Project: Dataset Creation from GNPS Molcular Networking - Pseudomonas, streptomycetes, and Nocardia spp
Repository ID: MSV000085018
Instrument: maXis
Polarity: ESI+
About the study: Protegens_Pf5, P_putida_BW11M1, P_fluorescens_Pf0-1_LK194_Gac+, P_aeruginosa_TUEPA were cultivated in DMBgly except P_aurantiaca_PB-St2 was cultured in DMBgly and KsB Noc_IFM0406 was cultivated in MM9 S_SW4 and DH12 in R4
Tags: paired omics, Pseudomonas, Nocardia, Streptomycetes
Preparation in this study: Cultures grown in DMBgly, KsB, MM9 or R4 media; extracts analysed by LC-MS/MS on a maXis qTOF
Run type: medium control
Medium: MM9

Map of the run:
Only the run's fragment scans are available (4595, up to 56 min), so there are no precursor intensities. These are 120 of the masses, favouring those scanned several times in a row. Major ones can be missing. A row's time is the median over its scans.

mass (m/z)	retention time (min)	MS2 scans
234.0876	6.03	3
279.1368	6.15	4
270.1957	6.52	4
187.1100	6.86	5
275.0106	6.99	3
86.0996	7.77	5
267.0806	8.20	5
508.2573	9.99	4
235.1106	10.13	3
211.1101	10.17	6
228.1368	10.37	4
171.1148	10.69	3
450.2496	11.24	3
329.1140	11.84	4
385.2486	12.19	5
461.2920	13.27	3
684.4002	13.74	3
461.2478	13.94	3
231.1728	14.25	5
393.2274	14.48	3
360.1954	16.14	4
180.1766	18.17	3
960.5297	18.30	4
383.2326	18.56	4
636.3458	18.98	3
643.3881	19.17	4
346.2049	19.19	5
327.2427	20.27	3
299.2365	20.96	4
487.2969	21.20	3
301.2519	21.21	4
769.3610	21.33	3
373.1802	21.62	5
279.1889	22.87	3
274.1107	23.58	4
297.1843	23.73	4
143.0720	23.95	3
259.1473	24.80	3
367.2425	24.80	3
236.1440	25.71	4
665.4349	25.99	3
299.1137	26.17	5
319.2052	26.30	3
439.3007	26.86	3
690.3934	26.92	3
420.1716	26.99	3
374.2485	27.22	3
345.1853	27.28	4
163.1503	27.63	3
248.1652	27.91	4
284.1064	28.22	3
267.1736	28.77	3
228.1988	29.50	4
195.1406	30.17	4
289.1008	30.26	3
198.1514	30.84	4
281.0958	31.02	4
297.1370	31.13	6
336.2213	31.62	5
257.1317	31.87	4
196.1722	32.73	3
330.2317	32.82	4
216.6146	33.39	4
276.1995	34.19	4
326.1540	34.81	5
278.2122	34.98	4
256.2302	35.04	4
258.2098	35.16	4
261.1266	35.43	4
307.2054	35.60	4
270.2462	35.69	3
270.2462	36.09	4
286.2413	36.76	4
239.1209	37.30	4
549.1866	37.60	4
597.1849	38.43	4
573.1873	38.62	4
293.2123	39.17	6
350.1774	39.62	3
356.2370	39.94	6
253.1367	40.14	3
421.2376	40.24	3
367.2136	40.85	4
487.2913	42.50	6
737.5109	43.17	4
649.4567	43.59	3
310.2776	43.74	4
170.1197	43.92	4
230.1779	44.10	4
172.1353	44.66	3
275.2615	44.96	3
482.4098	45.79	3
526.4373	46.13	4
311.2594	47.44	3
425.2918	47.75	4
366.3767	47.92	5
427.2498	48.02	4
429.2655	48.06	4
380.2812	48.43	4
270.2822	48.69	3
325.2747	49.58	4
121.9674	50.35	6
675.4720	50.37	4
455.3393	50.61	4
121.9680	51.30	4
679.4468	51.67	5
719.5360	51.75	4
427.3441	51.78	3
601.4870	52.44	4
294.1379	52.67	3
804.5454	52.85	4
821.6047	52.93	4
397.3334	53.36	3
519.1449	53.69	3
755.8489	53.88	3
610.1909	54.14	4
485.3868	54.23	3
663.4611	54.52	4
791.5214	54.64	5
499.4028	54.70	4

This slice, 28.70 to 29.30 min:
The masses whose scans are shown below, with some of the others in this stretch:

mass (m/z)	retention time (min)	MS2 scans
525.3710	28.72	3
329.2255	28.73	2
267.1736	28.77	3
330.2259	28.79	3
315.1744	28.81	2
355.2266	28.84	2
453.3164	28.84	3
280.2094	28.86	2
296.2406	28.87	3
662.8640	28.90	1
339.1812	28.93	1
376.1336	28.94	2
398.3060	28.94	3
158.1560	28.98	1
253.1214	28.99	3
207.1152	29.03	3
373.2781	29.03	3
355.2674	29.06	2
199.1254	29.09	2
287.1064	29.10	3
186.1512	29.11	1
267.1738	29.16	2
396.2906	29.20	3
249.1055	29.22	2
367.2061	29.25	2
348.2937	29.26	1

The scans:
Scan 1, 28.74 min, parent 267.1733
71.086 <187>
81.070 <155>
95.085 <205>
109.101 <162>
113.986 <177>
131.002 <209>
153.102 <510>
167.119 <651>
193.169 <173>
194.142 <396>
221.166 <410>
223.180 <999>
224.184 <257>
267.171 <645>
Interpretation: Ion formula probably C14H23N2O3+. Estimated probability 0.61.
Fragment ions: 71.086 C5H11+ loss of C9H12N2O3; 81.070 C6H9+ loss of C8H14N2O3; 95.085 C7H11+ loss of C7H12N2O3; 109.101 C8H13+ loss of C6H10N2O3; 153.102 C8H13N2O+ loss of C6H10O2; 193.169 C12H21N2+ loss of C2H2O3; 194.142 C11H18N2O+•; 223.180 C13H23N2O+ loss of CO2; 267.171 C14H23N2O3+ precursor

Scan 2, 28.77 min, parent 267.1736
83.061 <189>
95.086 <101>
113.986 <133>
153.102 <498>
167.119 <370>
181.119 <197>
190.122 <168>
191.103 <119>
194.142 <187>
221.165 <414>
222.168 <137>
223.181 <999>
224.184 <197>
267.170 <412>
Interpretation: Ion formula probably C14H23N2O3+. Estimated probability 0.57.
Fragment ions: 83.061 C4H7N2+ loss of C10H16O3; 95.086 C7H11+ loss of C7H12N2O3; 153.102 C8H13N2O+ loss of C6H10O2; 167.119 C9H15N2O+ loss of C5H8O2; 194.142 C11H18N2O+•; 221.165 C13H21N2O+ loss of CH2O2; 223.181 C13H23N2O+ loss of CO2; 267.170 C14H23N2O3+ precursor

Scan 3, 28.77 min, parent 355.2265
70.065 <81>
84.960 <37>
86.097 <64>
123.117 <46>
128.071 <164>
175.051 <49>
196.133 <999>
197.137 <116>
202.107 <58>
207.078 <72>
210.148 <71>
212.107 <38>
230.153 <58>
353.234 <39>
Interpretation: C18H31N2O5+; most likely C18H30N2O5 as [M+H]+. No structure assigned. Estimated probability 0.79. Likely class: Carboxylic acids and derivatives. A better scan would help confirm this.
Fragment ions: 70.065 C4H8N+; 86.097 C5H12N+; 123.117 C9H15+; 128.071 C6H10NO2+; 175.051 C9H7N2O2+; 196.133 C11H18NO2+ loss of C7H13NO3; 202.107 C9H16NO4+ loss of C9H15NO; 210.148 C12H20NO2+ loss of C6H11NO3; 230.153 C15H20NO+

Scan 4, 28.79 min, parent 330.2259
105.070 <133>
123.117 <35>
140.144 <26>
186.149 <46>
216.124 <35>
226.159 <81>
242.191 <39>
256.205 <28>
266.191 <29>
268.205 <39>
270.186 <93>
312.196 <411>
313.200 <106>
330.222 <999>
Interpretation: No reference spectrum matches. Formula: undetermined. By mass alone: 140.144 C9H18N+, 123.117 C9H15+, 105.070 C8H9+.

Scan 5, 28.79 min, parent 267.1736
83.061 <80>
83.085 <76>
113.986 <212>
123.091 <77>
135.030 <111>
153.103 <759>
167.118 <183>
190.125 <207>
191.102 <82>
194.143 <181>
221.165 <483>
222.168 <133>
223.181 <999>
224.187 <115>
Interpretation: Ion formula probably C14H23N2O3+. Estimated probability 0.59.
Fragment ions: 83.061 C4H7N2+ loss of C10H16O3; 153.103 C8H13N2O+ loss of C6H10O2; 167.118 C9H15N2O+ loss of C5H8O2; 221.165 C13H21N2O+ loss of CH2O2; 223.181 C13H23N2O+ loss of CO2

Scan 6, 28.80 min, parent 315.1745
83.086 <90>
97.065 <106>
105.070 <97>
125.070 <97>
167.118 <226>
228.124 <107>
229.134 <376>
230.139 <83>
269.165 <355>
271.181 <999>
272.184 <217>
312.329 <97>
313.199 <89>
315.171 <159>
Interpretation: Ion formula probably C18H23N2O3+. Estimated probability 0.60.
Fragment ions: 83.086 C6H11+; 97.065 C6H9O+; 105.070 C8H9+; 125.070 C6H9N2O+ loss of C12H14O2; 167.118 C9H15N2O+ loss of C9H8O2; 229.134 C14H17N2O+ loss of C4H6O2; 269.165 C17H21N2O+ loss of CH2O2; 271.181 C17H23N2O+ loss of CO2; 315.171 C18H23N2O3+ precursor

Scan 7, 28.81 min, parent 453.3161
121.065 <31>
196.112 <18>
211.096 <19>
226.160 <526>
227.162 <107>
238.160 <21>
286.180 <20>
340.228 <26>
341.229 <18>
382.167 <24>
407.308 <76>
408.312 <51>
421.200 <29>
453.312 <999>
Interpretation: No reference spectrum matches. Formula: undetermined. Losses from the precursor: CH2O2 to 407.308. By mass alone: 121.065 C8H9O+.

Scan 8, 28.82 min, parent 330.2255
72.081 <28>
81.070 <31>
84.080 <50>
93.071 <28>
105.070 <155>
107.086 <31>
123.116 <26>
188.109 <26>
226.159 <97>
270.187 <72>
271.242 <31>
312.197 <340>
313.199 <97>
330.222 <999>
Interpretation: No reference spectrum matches. Formula: undetermined. By mass alone: 123.116 C9H15+, 107.086 C8H11+, 105.070 C8H9+, 93.071 C7H9+, 84.080 C5H10N+, 81.070 C6H9+, 72.081 C4H10N+.

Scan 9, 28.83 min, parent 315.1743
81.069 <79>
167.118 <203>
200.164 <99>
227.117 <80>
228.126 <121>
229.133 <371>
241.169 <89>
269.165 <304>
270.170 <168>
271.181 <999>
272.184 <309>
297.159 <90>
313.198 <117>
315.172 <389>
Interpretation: Ion formula probably C18H23N2O3+. Estimated probability 0.82.
Fragment ions: 81.069 C6H9+; 167.118 C9H15N2O+ loss of C9H8O2; 228.126 C14H16N2O+•; 229.133 C14H17N2O+ loss of C4H6O2; 269.165 C17H21N2O+ loss of CH2O2; 271.181 C17H23N2O+ loss of CO2; 315.172 C18H23N2O3+ precursor

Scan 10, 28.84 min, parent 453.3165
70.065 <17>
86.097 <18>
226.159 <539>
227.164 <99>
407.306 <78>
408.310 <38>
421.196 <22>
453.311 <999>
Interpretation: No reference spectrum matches. Formula candidates: C28H41N2O3+, score 0.20. Losses from the precursor: CH2O2 to 407.306.

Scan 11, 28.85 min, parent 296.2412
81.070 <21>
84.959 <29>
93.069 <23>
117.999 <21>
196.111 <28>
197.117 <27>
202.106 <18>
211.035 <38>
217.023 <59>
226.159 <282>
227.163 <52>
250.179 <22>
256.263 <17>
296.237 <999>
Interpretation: Ion formula probably C21H30N+. A better scan would help confirm this. Estimated probability 0.83.
Fragment ions: 81.070 C6H9+; 196.111 C14H14N+ loss of C7H16; 226.159 C16H20N+ loss of C5H10; 296.237 C21H30N+ precursor

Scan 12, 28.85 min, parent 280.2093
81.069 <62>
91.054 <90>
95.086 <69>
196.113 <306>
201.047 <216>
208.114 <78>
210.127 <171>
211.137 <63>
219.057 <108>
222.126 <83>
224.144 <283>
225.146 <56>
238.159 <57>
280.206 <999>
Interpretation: Ion formula probably C20H26N+. Estimated probability 0.68.
Fragment ions: 81.069 C6H9+ loss of C14H17N; 91.054 C7H7+ loss of C13H19N; 95.086 C7H11+ loss of C13H15N; 196.113 C14H14N+ loss of C6H12; 224.144 C16H18N+ loss of C4H8; 238.159 C17H20N+ loss of C3H6; 280.206 C20H26N+ precursor

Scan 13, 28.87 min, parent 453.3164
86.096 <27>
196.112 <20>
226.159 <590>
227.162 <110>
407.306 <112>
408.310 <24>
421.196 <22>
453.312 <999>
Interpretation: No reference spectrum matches. Formula candidates: C28H41N2O3+, score 0.16. Losses from the precursor: CH2O2 to 407.306.

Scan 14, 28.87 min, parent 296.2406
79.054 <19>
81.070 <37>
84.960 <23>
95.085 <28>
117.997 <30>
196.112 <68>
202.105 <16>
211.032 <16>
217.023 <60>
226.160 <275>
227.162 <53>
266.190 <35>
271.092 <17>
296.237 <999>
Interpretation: Ion formula probably C21H30N+. Estimated probability 0.87.
Fragment ions: 79.054 C6H7+; 81.070 C6H9+; 95.085 C7H11+; 196.112 C14H14N+ loss of C7H16; 226.160 C16H20N+ loss of C5H10; 266.190 C19H24N+ loss of C2H6; 296.237 C21H30N+ precursor

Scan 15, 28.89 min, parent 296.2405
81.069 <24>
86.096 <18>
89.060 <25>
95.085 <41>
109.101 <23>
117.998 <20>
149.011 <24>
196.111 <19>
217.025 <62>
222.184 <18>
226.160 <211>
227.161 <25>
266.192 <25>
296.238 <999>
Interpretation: Ion formula probably C21H30N+. Estimated probability 0.85.
Fragment ions: 81.069 C6H9+; 86.096 C5H12N+; 95.085 C7H11+; 109.101 C8H13+ loss of C13H17N; 226.160 C16H20N+ loss of C5H10; 296.238 C21H30N+ precursor

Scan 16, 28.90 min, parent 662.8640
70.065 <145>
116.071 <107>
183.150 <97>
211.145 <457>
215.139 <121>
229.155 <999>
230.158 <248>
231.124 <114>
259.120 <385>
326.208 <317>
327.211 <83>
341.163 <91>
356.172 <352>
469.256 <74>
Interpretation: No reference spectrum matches. Formula: undetermined. By mass alone: 116.071 C5H10NO2+, 70.065 C4H8N+.

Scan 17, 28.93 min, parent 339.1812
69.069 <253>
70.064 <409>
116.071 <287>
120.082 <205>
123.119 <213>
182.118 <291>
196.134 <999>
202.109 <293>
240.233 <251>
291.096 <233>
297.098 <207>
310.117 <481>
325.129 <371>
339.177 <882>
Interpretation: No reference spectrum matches. Formula: undetermined. By mass alone: 116.071 C5H10NO2+, 69.069 C5H9+.

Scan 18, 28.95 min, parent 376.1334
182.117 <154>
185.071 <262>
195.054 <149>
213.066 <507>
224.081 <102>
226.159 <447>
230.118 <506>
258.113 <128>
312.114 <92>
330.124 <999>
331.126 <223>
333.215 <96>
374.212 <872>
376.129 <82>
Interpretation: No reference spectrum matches. Formula: undetermined. Losses from the precursor: CH2O2 to 330.124.

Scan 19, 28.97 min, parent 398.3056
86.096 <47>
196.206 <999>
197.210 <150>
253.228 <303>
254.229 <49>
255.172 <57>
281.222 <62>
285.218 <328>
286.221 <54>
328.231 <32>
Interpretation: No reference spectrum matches. Formula candidates: C21H40N3O4+, score 0.28.

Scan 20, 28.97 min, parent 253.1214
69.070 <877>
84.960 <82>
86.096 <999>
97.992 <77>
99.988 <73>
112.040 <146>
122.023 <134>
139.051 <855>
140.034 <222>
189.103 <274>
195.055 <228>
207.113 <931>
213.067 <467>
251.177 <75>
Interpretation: C12H17N2O4+; most likely C12H16N2O4 as [M+H]+. No structure assigned. Estimated probability 0.94.
Candidates for C12H16N2O4 [M+H]+, with the chance of each: CCC(C)C(NC(=O)c1ncccc1O)C(=O)O: 0.44; CCC(C)C(NC(=O)c1ccc[nH]c1=O)C(=O)O: 0.04; something else: 0.52
Fragment ions: 69.070 C5H9+ loss of C7H8N2O4; 86.096 C5H12N+ loss of C7H5NO4; 112.040 C5H6NO2+ loss of C7H11NO2; 139.051 C6H7N2O2+ loss of C6H10O2; 140.034 C6H6NO3+ loss of C6H11NO; 189.103 C11H13N2O+ loss of CH2O2 + H2O; 207.113 C11H15N2O2+ loss of CH2O2

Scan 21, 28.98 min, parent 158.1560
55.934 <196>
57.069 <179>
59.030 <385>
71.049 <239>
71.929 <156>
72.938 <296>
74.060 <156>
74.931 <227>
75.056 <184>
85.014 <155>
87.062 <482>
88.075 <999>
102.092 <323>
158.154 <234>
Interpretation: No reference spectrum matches. Formula: undetermined. Losses from the precursor: C4H8 to 102.092.

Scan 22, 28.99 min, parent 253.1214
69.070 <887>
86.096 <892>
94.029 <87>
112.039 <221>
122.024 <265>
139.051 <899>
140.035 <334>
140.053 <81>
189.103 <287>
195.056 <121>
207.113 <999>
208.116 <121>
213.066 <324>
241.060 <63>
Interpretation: C12H17N2O4+; most likely C12H16N2O4 as [M+H]+. No structure assigned. Estimated probability 0.95. Likely class: Carboxylic acids and derivatives.
Candidates for C12H16N2O4 [M+H]+, with the chance of each: CCC(C)C(NC(=O)c1ncccc1O)C(=O)O: 0.44; CCC(C)C(NC(=O)c1ccc[nH]c1=O)C(=O)O: 0.04; something else: 0.52
Fragment ions: 69.070 C5H9+ loss of C7H8N2O4; 86.096 C5H12N+ loss of C7H5NO4; 94.029 C5H4NO+ loss of C7H13NO3; 112.039 C5H6NO2+ loss of C7H11NO2; 122.024 C6H4NO2+ loss of C6H13NO2; 139.051 C6H7N2O2+ loss of C6H10O2; 140.035 C6H6NO3+ loss of C6H11NO; 189.103 C11H13N2O+ loss of CH2O2 + H2O; 207.113 C11H15N2O2+ loss of CH2O2

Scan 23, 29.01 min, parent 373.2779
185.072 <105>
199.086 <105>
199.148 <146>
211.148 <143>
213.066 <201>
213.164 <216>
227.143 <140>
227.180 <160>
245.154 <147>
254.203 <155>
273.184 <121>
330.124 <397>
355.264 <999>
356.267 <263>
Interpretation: Composition C24H37O3+; not identified further. Estimated probability 0.99. Likely class: Steroids and steroid derivatives.
Fragment ions: 199.148 C15H19+ loss of C9H18O3; 211.148 C16H19+ loss of C8H18O3; 213.164 C16H21+ loss of C8H16O3; 227.143 C16H19O+ loss of C8H18O2; 227.180 C17H23+ loss of C7H14O3; 245.154 C16H21O2+ loss of C8H16O; 254.203 C19H26+•; 273.184 C18H25O2+ loss of C6H12O; 355.264 C24H35O2+ loss of H2O

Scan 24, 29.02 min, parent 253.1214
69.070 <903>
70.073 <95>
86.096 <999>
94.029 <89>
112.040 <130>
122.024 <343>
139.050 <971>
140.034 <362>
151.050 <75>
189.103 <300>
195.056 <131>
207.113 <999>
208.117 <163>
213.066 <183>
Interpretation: C12H17N2O4+; most likely C12H16N2O4 as [M+H]+. No structure assigned. Estimated probability 0.95. Likely class: Carboxylic acids and derivatives.
Candidates for C12H16N2O4 [M+H]+, with the chance of each: CCC(C)C(NC(=O)c1ncccc1O)C(=O)O: 0.44; CCC(C)C(NC(=O)c1ccc[nH]c1=O)C(=O)O: 0.04; something else: 0.52
Fragment ions: 69.070 C5H9+ loss of C7H8N2O4; 86.096 C5H12N+ loss of C7H5NO4; 94.029 C5H4NO+ loss of C7H13NO3; 112.040 C5H6NO2+ loss of C7H11NO2; 122.024 C6H4NO2+ loss of C6H13NO2; 139.050 C6H7N2O2+ loss of C6H10O2; 140.034 C6H6NO3+ loss of C6H11NO; 151.050 C7H7N2O2+ loss of C5H10O2; 189.103 C11H13N2O+ loss of CH2O2 + H2O; 207.113 C11H15N2O2+ loss of CH2O2

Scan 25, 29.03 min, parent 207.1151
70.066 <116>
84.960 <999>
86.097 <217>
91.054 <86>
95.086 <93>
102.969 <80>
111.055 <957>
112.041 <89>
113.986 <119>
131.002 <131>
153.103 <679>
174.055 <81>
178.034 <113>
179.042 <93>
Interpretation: C11H15N2O2+; most likely C11H14N2O2 as [M+H]+. No structure assigned. Estimated probability 0.86.
Fragment ions: 70.066 C4H8N+ loss of C7H7NO2; 86.097 C5H12N+ loss of C6H3NO2; 91.054 C7H7+ loss of C4H8N2O2; 95.086 C7H11+ loss of C4H4N2O2; 111.055 C5H7N2O+ loss of C6H8O; 153.103 C8H13N2O+ loss of C3H2O

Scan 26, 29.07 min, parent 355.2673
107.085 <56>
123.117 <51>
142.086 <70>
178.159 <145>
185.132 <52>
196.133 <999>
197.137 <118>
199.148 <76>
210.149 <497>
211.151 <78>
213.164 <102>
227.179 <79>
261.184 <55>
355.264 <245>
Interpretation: Ion formula probably C24H35O2+. Another ion of the same compound would help confirm this. Some main peaks are unassigned, so the spectrum may be mixed.

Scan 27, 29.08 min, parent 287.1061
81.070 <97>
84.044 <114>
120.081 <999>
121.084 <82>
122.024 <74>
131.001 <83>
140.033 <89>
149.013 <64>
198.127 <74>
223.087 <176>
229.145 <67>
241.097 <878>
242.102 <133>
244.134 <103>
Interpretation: Tentatively O=C(NC(Cc1ccccc1)C(=O)O)c1ncccc1O (C15H14N2O4, [M+H]+). Estimated probability 0.60.
Candidates for C15H14N2O4 [M+H]+, with the chance of each: O=C(NC(Cc1ccccc1)C(=O)O)c1ncccc1O: 0.60; something else: 0.40
Fragment ions: 81.070 C6H9+; 84.044 C4H6NO+; 120.081 C8H10N+ loss of C7H5NO4; 122.024 C6H4NO2+ loss of C9H11NO2; 140.033 C6H6NO3+ loss of C9H9NO; 223.087 C14H11N2O+ loss of CH2O2 + H2O; 241.097 C14H13N2O2+ loss of CH2O2

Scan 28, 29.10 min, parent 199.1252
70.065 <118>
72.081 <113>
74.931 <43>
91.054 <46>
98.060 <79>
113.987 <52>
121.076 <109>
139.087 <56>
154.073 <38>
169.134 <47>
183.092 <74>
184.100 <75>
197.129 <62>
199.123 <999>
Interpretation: Ion formula probably C13H15N2+. This spectrum alone may not be enough to confirm it.

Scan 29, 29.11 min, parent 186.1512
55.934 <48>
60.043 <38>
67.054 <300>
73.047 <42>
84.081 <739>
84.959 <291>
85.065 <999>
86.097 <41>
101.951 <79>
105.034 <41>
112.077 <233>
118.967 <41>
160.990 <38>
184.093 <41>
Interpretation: Composition C10H20NO2+; not identified further. Estimated probability 0.90.
Fragment ions: 67.054 C5H7+ loss of C5H13NO2; 84.081 C5H10N+ loss of C5H10O2; 85.065 C5H9O+ loss of C5H11NO; 86.097 C5H12N+ loss of C5H8O2; 112.077 C6H10NO+ loss of C4H10O

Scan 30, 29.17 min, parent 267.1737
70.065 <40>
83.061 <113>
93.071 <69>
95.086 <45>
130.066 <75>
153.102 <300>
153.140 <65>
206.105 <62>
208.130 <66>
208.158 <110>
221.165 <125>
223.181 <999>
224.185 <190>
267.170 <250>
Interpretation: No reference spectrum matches. Formula candidates: C14H23N2O3+, score 0.81. The first would be C14H22N2O3 as [M+H]+. If C14H23N2O3+: fragment formulas: 223.181 C13H23N2O+, 221.165 C13H21N2O+, 153.102 C8H13N2O+, 130.066 C9H8N+, 95.086 C7H11+, 93.071 C7H9+, 83.061 C4H7N2+, 70.065 C4H8N+. Losses from the precursor: CO2 to 223.181, CH2O2 to 221.165.

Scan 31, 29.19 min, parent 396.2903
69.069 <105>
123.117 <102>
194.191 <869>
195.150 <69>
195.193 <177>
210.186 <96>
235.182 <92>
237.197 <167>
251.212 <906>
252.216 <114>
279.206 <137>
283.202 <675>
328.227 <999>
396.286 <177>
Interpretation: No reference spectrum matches. Formula candidates: C21H38N3O4+, score 0.16. By mass alone: 123.117 C9H15+, 69.069 C5H9+.

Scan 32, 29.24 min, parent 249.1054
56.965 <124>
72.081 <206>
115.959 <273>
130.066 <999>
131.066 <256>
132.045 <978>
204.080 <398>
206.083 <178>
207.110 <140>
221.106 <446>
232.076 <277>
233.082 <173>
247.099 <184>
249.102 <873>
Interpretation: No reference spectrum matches. Formula: undetermined. Losses from the precursor: NH3 to 232.076. By mass alone: 130.066 C9H8N+, 72.081 C4H10N+. Possible markers: 130.066 (indole methylene).

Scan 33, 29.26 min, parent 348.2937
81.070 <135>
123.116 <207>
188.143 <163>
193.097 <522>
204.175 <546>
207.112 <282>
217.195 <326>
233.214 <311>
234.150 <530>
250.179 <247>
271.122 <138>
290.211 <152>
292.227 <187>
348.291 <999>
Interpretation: Ion formula probably C22H38NO2+.

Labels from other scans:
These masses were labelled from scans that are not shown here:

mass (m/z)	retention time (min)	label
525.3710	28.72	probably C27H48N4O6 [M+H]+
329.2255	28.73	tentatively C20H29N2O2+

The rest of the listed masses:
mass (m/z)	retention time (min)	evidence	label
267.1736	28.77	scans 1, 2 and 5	tentatively C14H23N2O3+
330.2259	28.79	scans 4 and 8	unknown
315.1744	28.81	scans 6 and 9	tentatively C18H23N2O3+
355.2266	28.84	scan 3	probably C18H30N2O5 [M+H]+
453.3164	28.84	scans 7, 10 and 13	unknown
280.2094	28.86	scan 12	tentatively C20H26N+
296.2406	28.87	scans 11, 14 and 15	tentatively C21H30N+
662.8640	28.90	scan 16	unknown
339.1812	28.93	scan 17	unknown
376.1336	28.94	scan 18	unknown
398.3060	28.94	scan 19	unknown
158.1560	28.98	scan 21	unknown
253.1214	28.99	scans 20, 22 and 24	probably C12H16N2O4 [M+H]+
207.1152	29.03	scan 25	probably C11H14N2O2 [M+H]+
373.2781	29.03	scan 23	C24H37O3+
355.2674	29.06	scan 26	tentatively C24H35O2+ (the spectrum may be mixed)
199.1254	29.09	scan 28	tentatively C13H15N2+
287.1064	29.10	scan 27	tentatively O=C(NC(Cc1ccccc1)C(=O)O)c1ncccc1O, C15H14N2O4 [M+H]+
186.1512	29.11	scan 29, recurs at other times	C10H20NO2+ (perhaps background, or a peak's tail)
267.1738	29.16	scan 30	unknown
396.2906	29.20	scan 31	unknown
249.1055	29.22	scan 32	unknown
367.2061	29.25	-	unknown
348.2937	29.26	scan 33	tentatively C22H38NO2+